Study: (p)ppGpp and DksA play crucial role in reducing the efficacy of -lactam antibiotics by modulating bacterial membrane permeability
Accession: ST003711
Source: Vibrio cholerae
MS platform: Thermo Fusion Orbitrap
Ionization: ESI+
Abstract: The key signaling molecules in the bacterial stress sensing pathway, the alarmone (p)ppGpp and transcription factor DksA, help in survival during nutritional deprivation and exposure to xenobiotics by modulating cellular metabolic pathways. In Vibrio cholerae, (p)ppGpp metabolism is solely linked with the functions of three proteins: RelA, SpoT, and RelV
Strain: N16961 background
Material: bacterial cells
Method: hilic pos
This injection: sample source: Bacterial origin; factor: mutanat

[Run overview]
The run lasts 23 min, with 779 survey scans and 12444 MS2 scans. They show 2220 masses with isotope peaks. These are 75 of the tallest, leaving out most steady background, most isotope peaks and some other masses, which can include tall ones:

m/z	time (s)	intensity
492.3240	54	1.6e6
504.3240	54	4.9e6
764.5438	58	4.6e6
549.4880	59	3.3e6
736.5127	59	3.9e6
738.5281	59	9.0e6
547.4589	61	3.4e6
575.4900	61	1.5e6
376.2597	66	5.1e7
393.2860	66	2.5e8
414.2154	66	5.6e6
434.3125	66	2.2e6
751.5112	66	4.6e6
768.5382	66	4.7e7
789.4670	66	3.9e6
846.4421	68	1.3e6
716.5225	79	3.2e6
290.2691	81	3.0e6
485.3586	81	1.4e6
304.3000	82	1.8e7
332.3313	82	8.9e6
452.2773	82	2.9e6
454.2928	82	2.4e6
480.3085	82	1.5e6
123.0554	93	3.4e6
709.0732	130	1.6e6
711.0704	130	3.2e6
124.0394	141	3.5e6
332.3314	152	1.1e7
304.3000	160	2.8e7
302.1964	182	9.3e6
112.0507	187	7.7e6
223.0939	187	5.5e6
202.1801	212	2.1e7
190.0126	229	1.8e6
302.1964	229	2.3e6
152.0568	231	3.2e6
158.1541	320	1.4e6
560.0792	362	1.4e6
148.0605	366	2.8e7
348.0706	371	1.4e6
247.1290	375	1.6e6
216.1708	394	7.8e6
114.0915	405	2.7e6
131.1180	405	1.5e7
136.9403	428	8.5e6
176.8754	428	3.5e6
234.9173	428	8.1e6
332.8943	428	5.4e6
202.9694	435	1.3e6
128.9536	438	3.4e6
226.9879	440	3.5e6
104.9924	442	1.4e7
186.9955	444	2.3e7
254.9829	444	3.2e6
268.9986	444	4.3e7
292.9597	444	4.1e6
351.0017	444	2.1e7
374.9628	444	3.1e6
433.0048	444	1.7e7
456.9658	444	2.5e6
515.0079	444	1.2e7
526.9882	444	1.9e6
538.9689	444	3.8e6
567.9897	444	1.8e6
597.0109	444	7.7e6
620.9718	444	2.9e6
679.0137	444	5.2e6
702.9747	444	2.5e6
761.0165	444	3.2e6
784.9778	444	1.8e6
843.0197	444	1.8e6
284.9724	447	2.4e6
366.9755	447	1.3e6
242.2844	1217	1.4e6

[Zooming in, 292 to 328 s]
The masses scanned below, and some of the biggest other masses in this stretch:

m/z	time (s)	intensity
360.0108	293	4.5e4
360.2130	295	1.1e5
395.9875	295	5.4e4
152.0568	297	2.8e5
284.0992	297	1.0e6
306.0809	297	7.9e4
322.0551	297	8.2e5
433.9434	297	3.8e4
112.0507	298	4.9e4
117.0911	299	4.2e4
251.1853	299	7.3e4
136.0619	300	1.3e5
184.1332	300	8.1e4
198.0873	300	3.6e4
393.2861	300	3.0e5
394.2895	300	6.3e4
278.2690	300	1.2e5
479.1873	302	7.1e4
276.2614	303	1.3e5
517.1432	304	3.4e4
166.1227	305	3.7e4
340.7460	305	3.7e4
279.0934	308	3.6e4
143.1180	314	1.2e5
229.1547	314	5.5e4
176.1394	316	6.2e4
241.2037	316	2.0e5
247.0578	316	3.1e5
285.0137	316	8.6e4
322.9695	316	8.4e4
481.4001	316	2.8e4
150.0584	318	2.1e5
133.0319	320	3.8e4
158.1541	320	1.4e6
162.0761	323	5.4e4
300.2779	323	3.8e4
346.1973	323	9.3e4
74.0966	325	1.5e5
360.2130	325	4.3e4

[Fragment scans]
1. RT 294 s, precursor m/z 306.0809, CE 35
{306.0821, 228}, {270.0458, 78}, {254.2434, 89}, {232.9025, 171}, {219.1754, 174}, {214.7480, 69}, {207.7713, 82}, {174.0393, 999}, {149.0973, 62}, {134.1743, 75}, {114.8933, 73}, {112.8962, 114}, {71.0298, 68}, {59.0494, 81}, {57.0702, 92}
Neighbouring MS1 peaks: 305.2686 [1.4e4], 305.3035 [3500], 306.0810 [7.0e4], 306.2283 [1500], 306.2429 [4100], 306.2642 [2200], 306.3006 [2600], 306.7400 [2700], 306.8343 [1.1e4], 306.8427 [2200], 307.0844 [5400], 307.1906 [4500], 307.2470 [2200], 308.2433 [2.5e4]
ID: C10H13N5NaO5+; most likely C10H13N5O5 as [M+Na]+. No structure assigned.
Peak assignments:
  m/z 57.0702 C4H9+
  m/z 59.0494 C3H7O+
  m/z 174.0393 C5H5N5NaO+
  m/z 306.0821 C10H13N5NaO5+ (precursor)
Ranked candidates for C10H13N5O5 [M+Na]+:
  Guanosine, Nc1nc2c(ncn2C2OC(CO)C(O)C2O)c(=O)[nH]1 0.23
  Crotonoside, Nc1nc(O)nc2c1ncn2C1OC(CO)C(O)C1O 0.04
  9-pentofuranosyl-9H-purin-6-amine 1-oxide, N=c1c2ncn(C3OC(CO)C(O)C3O)c2ncn1O 0.04
  other 0.69

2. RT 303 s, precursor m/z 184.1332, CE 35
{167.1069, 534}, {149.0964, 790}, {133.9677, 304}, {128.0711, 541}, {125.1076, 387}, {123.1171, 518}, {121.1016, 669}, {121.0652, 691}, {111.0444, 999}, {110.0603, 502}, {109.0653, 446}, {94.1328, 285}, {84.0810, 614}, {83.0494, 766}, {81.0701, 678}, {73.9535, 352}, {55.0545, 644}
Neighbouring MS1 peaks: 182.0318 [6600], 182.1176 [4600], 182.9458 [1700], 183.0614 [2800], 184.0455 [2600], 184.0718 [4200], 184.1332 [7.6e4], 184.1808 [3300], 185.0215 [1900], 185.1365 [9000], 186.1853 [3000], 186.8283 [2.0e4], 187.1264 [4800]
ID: Ion formula C10H18NO2+; adduct and structure open.
Peak assignments:
  m/z 55.0545 C4H7+
  m/z 81.0701 C6H9+
  m/z 83.0494 C5H7O+
  m/z 84.0810 C5H10N+
  m/z 109.0653 C7H9O+ (loss of C3H9NO)
  m/z 110.0603 C6H8NO+ (loss of C4H10O)
  m/z 111.0444 C6H7O2+ (loss of C4H11N)
  m/z 121.0652 C8H9O+
  m/z 121.1016 C9H13+ (loss of CH5NO2)
  m/z 123.1171 C9H15+ (loss of CH3NO2)
  m/z 128.0711 C6H10NO2+ (loss of C4H8)
  m/z 149.0964 C10H13O+ (loss of H2O + NH3)
  m/z 167.1069 C10H15O2+ (loss of NH3)

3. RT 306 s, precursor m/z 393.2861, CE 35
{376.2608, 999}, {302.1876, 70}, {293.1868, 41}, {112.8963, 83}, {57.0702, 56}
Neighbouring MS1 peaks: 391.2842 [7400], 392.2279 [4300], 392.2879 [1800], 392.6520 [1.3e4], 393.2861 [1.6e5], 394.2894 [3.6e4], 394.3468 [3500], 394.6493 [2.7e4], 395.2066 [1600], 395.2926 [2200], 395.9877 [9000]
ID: Tentatively CC(C)(C)C(=O)Nc1cc(NC(=O)C(C)(C)C)cc(NC(=O)C(C)(C)C)c1 or a related isomer (C21H33N3O3, [M+NH4]+).
Peak assignments:
  m/z 57.0702 C4H9+
  m/z 293.1868 C16H25N2O3+
  m/z 376.2608 C21H34N3O3+ (loss of NH3)
Ranked candidates for C21H33N3O3 [M+NH4]+:
  CC(C)(C)C(=O)Nc1cc(NC(=O)C(C)(C)C)cc(NC(=O)C(C)(C)C)c1 0.36
  other 0.64

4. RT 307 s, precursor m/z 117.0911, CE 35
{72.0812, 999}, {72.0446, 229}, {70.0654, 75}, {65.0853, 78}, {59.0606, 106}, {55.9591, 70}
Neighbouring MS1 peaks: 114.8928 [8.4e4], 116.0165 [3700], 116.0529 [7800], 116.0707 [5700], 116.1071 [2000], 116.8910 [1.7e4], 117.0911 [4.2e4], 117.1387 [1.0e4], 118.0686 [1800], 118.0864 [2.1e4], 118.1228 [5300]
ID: Best ion formula, uncertain: C6H13O2+. Much of the strong signal is not assigned to this ion.

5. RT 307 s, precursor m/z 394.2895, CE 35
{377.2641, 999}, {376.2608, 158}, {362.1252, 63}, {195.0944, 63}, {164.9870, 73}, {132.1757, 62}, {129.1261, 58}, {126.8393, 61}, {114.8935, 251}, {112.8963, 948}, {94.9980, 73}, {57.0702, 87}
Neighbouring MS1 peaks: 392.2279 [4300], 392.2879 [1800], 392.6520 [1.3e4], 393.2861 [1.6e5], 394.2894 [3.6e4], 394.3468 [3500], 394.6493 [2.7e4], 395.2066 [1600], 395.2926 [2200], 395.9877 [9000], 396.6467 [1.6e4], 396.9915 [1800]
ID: Best ion formula, uncertain: C21H37N4O3+. What was isolated is the M+1 isotope of that ion.

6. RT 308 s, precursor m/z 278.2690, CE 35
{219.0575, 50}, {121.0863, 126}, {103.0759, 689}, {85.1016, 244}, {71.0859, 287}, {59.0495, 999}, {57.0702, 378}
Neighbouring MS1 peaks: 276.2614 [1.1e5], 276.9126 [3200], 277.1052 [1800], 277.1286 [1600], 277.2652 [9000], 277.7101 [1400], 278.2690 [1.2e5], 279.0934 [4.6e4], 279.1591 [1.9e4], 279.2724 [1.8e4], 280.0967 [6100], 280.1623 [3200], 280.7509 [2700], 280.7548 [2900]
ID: Tentatively 1-[2-(2-methoxyethoxy)ethoxy]decane, CCCCCCCCCCOCCOCCOC or a related isomer (C15H32O3, [M+NH4]+).
Peak assignments:
  m/z 57.0702 C4H9+
  m/z 59.0495 C3H7O+
  m/z 71.0859 C5H11+
  m/z 85.1016 C6H13+
  m/z 103.0759 C5H11O2+
  m/z 121.0863 C5H13O3+

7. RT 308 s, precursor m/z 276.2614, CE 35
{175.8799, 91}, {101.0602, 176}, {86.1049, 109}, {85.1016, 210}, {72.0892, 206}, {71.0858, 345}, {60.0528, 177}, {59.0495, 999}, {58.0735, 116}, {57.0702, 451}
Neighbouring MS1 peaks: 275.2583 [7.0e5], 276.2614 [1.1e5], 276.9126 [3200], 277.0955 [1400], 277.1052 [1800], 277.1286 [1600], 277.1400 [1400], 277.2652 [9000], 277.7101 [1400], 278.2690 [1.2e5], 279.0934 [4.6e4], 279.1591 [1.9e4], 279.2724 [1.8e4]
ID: C16H35O3+; most likely C16H34O3 as [M+H]+. No structure assigned. What was isolated is the M+1 isotope of that ion.

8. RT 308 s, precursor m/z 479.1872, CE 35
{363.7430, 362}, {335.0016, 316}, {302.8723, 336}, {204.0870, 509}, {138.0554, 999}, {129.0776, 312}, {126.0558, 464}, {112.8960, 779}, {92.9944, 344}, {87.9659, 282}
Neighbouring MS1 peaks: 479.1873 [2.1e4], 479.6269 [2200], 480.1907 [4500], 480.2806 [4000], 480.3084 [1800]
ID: Best ion formula, uncertain: C19H31N2O12+. Much of the strong signal is not assigned to this ion.

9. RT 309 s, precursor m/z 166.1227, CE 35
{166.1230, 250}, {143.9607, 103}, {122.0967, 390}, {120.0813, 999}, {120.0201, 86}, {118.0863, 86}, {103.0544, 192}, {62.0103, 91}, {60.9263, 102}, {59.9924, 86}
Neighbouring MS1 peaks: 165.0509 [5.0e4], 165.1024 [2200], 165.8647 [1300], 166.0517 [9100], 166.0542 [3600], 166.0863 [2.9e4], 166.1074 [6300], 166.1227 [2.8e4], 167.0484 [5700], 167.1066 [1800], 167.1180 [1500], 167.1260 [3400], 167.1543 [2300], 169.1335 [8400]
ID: Ion formula C10H16NO+; adduct and structure open.
Peak assignments:
  m/z 103.0544 C8H7+
  m/z 120.0813 C8H10N+ (loss of C2H6O)
  m/z 122.0967 C8H12N+ (loss of C2H4O)
  m/z 166.1230 C10H16NO+ (precursor)

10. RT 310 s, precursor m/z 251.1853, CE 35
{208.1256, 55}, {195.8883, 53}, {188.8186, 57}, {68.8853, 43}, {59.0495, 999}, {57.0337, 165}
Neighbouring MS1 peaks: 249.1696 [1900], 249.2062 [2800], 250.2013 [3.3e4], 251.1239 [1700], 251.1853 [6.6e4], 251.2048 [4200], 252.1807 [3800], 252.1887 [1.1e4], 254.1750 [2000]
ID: [M+H]+ of C12H26O5; best candidate, uncertain: Tetrapropylene glycol, CC(O)COC(C)COC(C)COC(C)CO. Class: Organooxygen compounds.
Peak assignments:
  m/z 57.0337 C3H5O+
  m/z 59.0495 C3H7O+
Ranked candidates for C12H26O5 [M+H]+:
  Tetrapropylene glycol, CC(O)COC(C)COC(C)COC(C)CO 0.65
  CC(O)COC(C)COCC(C)OCC(C)O 0.06
  other 0.29

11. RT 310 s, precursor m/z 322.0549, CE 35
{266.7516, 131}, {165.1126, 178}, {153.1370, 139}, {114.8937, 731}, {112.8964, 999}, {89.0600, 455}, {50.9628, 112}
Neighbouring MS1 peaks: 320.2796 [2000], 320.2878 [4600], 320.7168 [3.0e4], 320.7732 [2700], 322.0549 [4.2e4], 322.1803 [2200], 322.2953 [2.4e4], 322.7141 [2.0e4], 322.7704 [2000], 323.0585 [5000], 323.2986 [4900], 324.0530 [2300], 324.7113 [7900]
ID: This mass peaks at the same time as that of scan 1, and together they fit one molecule, C10H13N5O5, as [M+Na]+ there and [M+K]+ here. The ion is then C10H13KN5O5+.

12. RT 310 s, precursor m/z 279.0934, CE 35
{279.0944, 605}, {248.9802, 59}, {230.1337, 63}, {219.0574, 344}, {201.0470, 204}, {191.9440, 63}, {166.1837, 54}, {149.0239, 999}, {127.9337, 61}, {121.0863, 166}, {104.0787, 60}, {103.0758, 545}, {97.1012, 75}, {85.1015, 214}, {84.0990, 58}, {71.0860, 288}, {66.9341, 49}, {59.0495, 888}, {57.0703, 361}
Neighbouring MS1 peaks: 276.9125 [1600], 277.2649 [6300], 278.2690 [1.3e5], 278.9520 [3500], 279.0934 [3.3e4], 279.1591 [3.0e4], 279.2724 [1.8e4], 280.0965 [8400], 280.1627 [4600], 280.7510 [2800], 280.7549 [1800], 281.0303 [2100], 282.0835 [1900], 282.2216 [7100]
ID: Best ion formula, uncertain: C18H16OP+. The spectrum may be mixed.

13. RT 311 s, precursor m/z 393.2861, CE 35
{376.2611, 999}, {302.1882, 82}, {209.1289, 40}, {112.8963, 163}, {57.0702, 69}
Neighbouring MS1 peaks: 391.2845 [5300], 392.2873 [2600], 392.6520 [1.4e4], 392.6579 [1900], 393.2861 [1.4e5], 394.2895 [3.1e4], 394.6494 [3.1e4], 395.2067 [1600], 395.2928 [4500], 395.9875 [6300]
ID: Tentatively CC(C)(C)C(=O)Nc1cc(NC(=O)C(C)(C)C)cc(NC(=O)C(C)(C)C)c1 or a related isomer (C21H33N3O3, [M+NH4]+).
Peak assignments:
  m/z 57.0702 C4H9+
  m/z 209.1289 C11H17N2O2+
  m/z 376.2611 C21H34N3O3+ (loss of NH3)
Ranked candidates for C21H33N3O3 [M+NH4]+:
  CC(C)(C)C(=O)Nc1cc(NC(=O)C(C)(C)C)cc(NC(=O)C(C)(C)C)c1 0.36
  other 0.64

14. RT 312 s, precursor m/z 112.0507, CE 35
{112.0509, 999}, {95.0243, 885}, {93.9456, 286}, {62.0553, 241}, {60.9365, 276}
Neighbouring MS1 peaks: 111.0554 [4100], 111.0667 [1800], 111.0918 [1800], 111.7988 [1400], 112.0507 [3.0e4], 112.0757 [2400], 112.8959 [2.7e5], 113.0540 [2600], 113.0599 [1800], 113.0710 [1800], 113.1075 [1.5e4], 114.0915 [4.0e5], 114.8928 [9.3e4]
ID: C4H6N3O+; most likely C4H5N3O as [M+H]+. No structure assigned.
Peak assignments:
  m/z 95.0243 C4H3N2O+ (loss of NH3)
  m/z 112.0509 C4H6N3O+ (precursor)
Ranked candidates for C4H5N3O [M+H]+:
  Cytosine, N=c1ccnc(O)[nH]1 0.34
  other 0.66

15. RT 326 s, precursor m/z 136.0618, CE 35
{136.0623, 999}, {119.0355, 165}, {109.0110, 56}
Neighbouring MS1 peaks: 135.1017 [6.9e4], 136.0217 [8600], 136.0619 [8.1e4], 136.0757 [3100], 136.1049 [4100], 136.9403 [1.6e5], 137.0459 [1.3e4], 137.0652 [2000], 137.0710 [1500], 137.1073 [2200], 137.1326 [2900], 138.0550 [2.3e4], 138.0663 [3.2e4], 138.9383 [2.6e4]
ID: Ion formula C5H6N5+; adduct and structure open.
Peak assignments:
  m/z 119.0355 C5H3N4+ (loss of NH3)
  m/z 136.0623 C5H6N5+ (precursor)

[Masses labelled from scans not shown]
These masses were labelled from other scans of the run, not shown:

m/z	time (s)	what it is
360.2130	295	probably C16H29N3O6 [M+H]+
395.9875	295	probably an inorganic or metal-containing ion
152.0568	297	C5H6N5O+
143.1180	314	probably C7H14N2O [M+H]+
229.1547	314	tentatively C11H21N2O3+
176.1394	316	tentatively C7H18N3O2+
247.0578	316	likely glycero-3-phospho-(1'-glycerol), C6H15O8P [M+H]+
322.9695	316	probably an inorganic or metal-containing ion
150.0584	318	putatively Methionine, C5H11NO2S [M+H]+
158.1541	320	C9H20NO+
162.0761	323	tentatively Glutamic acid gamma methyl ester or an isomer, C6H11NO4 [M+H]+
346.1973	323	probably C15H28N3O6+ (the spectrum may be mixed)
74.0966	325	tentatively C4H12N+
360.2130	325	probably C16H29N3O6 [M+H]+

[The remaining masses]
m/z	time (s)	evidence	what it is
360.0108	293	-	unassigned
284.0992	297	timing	probably [M+H]+ of the molecule that gives 306.0809 (C10H13N5O5)
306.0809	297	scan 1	probably C10H13N5O5 [M+Na]+
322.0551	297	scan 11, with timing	probably [M+K]+ of the molecule that gives 306.0809 (C10H13N5O5)
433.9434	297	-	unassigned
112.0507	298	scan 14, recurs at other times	probably C4H5N3O [M+H]+ (perhaps background, or a peak's tail)
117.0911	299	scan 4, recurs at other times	tentatively C6H13O2+ (the spectrum may be mixed) (perhaps background, or a peak's tail)
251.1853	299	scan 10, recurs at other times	tentatively Tetrapropylene glycol, C12H26O5 [M+H]+, usually a lab contaminant (perhaps background, or a peak's tail)
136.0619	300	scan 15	C5H6N5+
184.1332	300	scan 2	C10H18NO2+
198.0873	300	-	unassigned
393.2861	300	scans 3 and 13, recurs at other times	tentatively CC(C)(C)C(=O)Nc1cc(NC(=O)C(C)(C)C)cc(NC(=O)C(C)(C)C)c1 or an isomer, C21H33N3O3 [M+NH4]+, usually a lab contaminant (perhaps background, or a peak's tail)
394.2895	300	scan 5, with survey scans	probably an isotope peak of 393.2861
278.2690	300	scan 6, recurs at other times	tentatively 1-[2-(2-methoxyethoxy)ethoxy]decane or an isomer, C15H32O3 [M+NH4]+, usually a lab contaminant (perhaps background, or a peak's tail)
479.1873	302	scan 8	tentatively C19H31N2O12+ (the spectrum may be mixed)
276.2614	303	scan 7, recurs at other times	perhaps an isotope peak of C16H35O3+ (perhaps background, or a peak's tail)
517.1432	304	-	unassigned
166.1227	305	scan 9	C10H16NO+
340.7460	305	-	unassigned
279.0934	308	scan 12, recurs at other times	tentatively C18H16OP+ (the spectrum may be mixed) (perhaps background, or a peak's tail)
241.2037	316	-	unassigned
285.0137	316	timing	probably [M+K]+ of the molecule that gives 247.0578 (likely glycero-3-phospho-(1'-glycerol))
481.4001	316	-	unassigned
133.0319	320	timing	probably [M+H-NH3]+ of the molecule that gives 150.0584 (putatively Methionine)
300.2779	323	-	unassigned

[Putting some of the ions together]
- At 297 s, 3 masses probably come from one molecule, C10H13N5O5: 306.0809 [M+Na]+, 284.0992 [M+H]+ and 322.0551 [M+K]+.
- At 316 s, 2 masses probably come from one molecule, likely glycero-3-phospho-(1'-glycerol) (C6H15O8P): 247.0578 [M+H]+ and 285.0137 [M+K]+.
- At 318 s, 2 masses probably come from one molecule, putatively Methionine (C5H11NO2S): 150.0584 [M+H]+ and 133.0319 [M+H-NH3]+.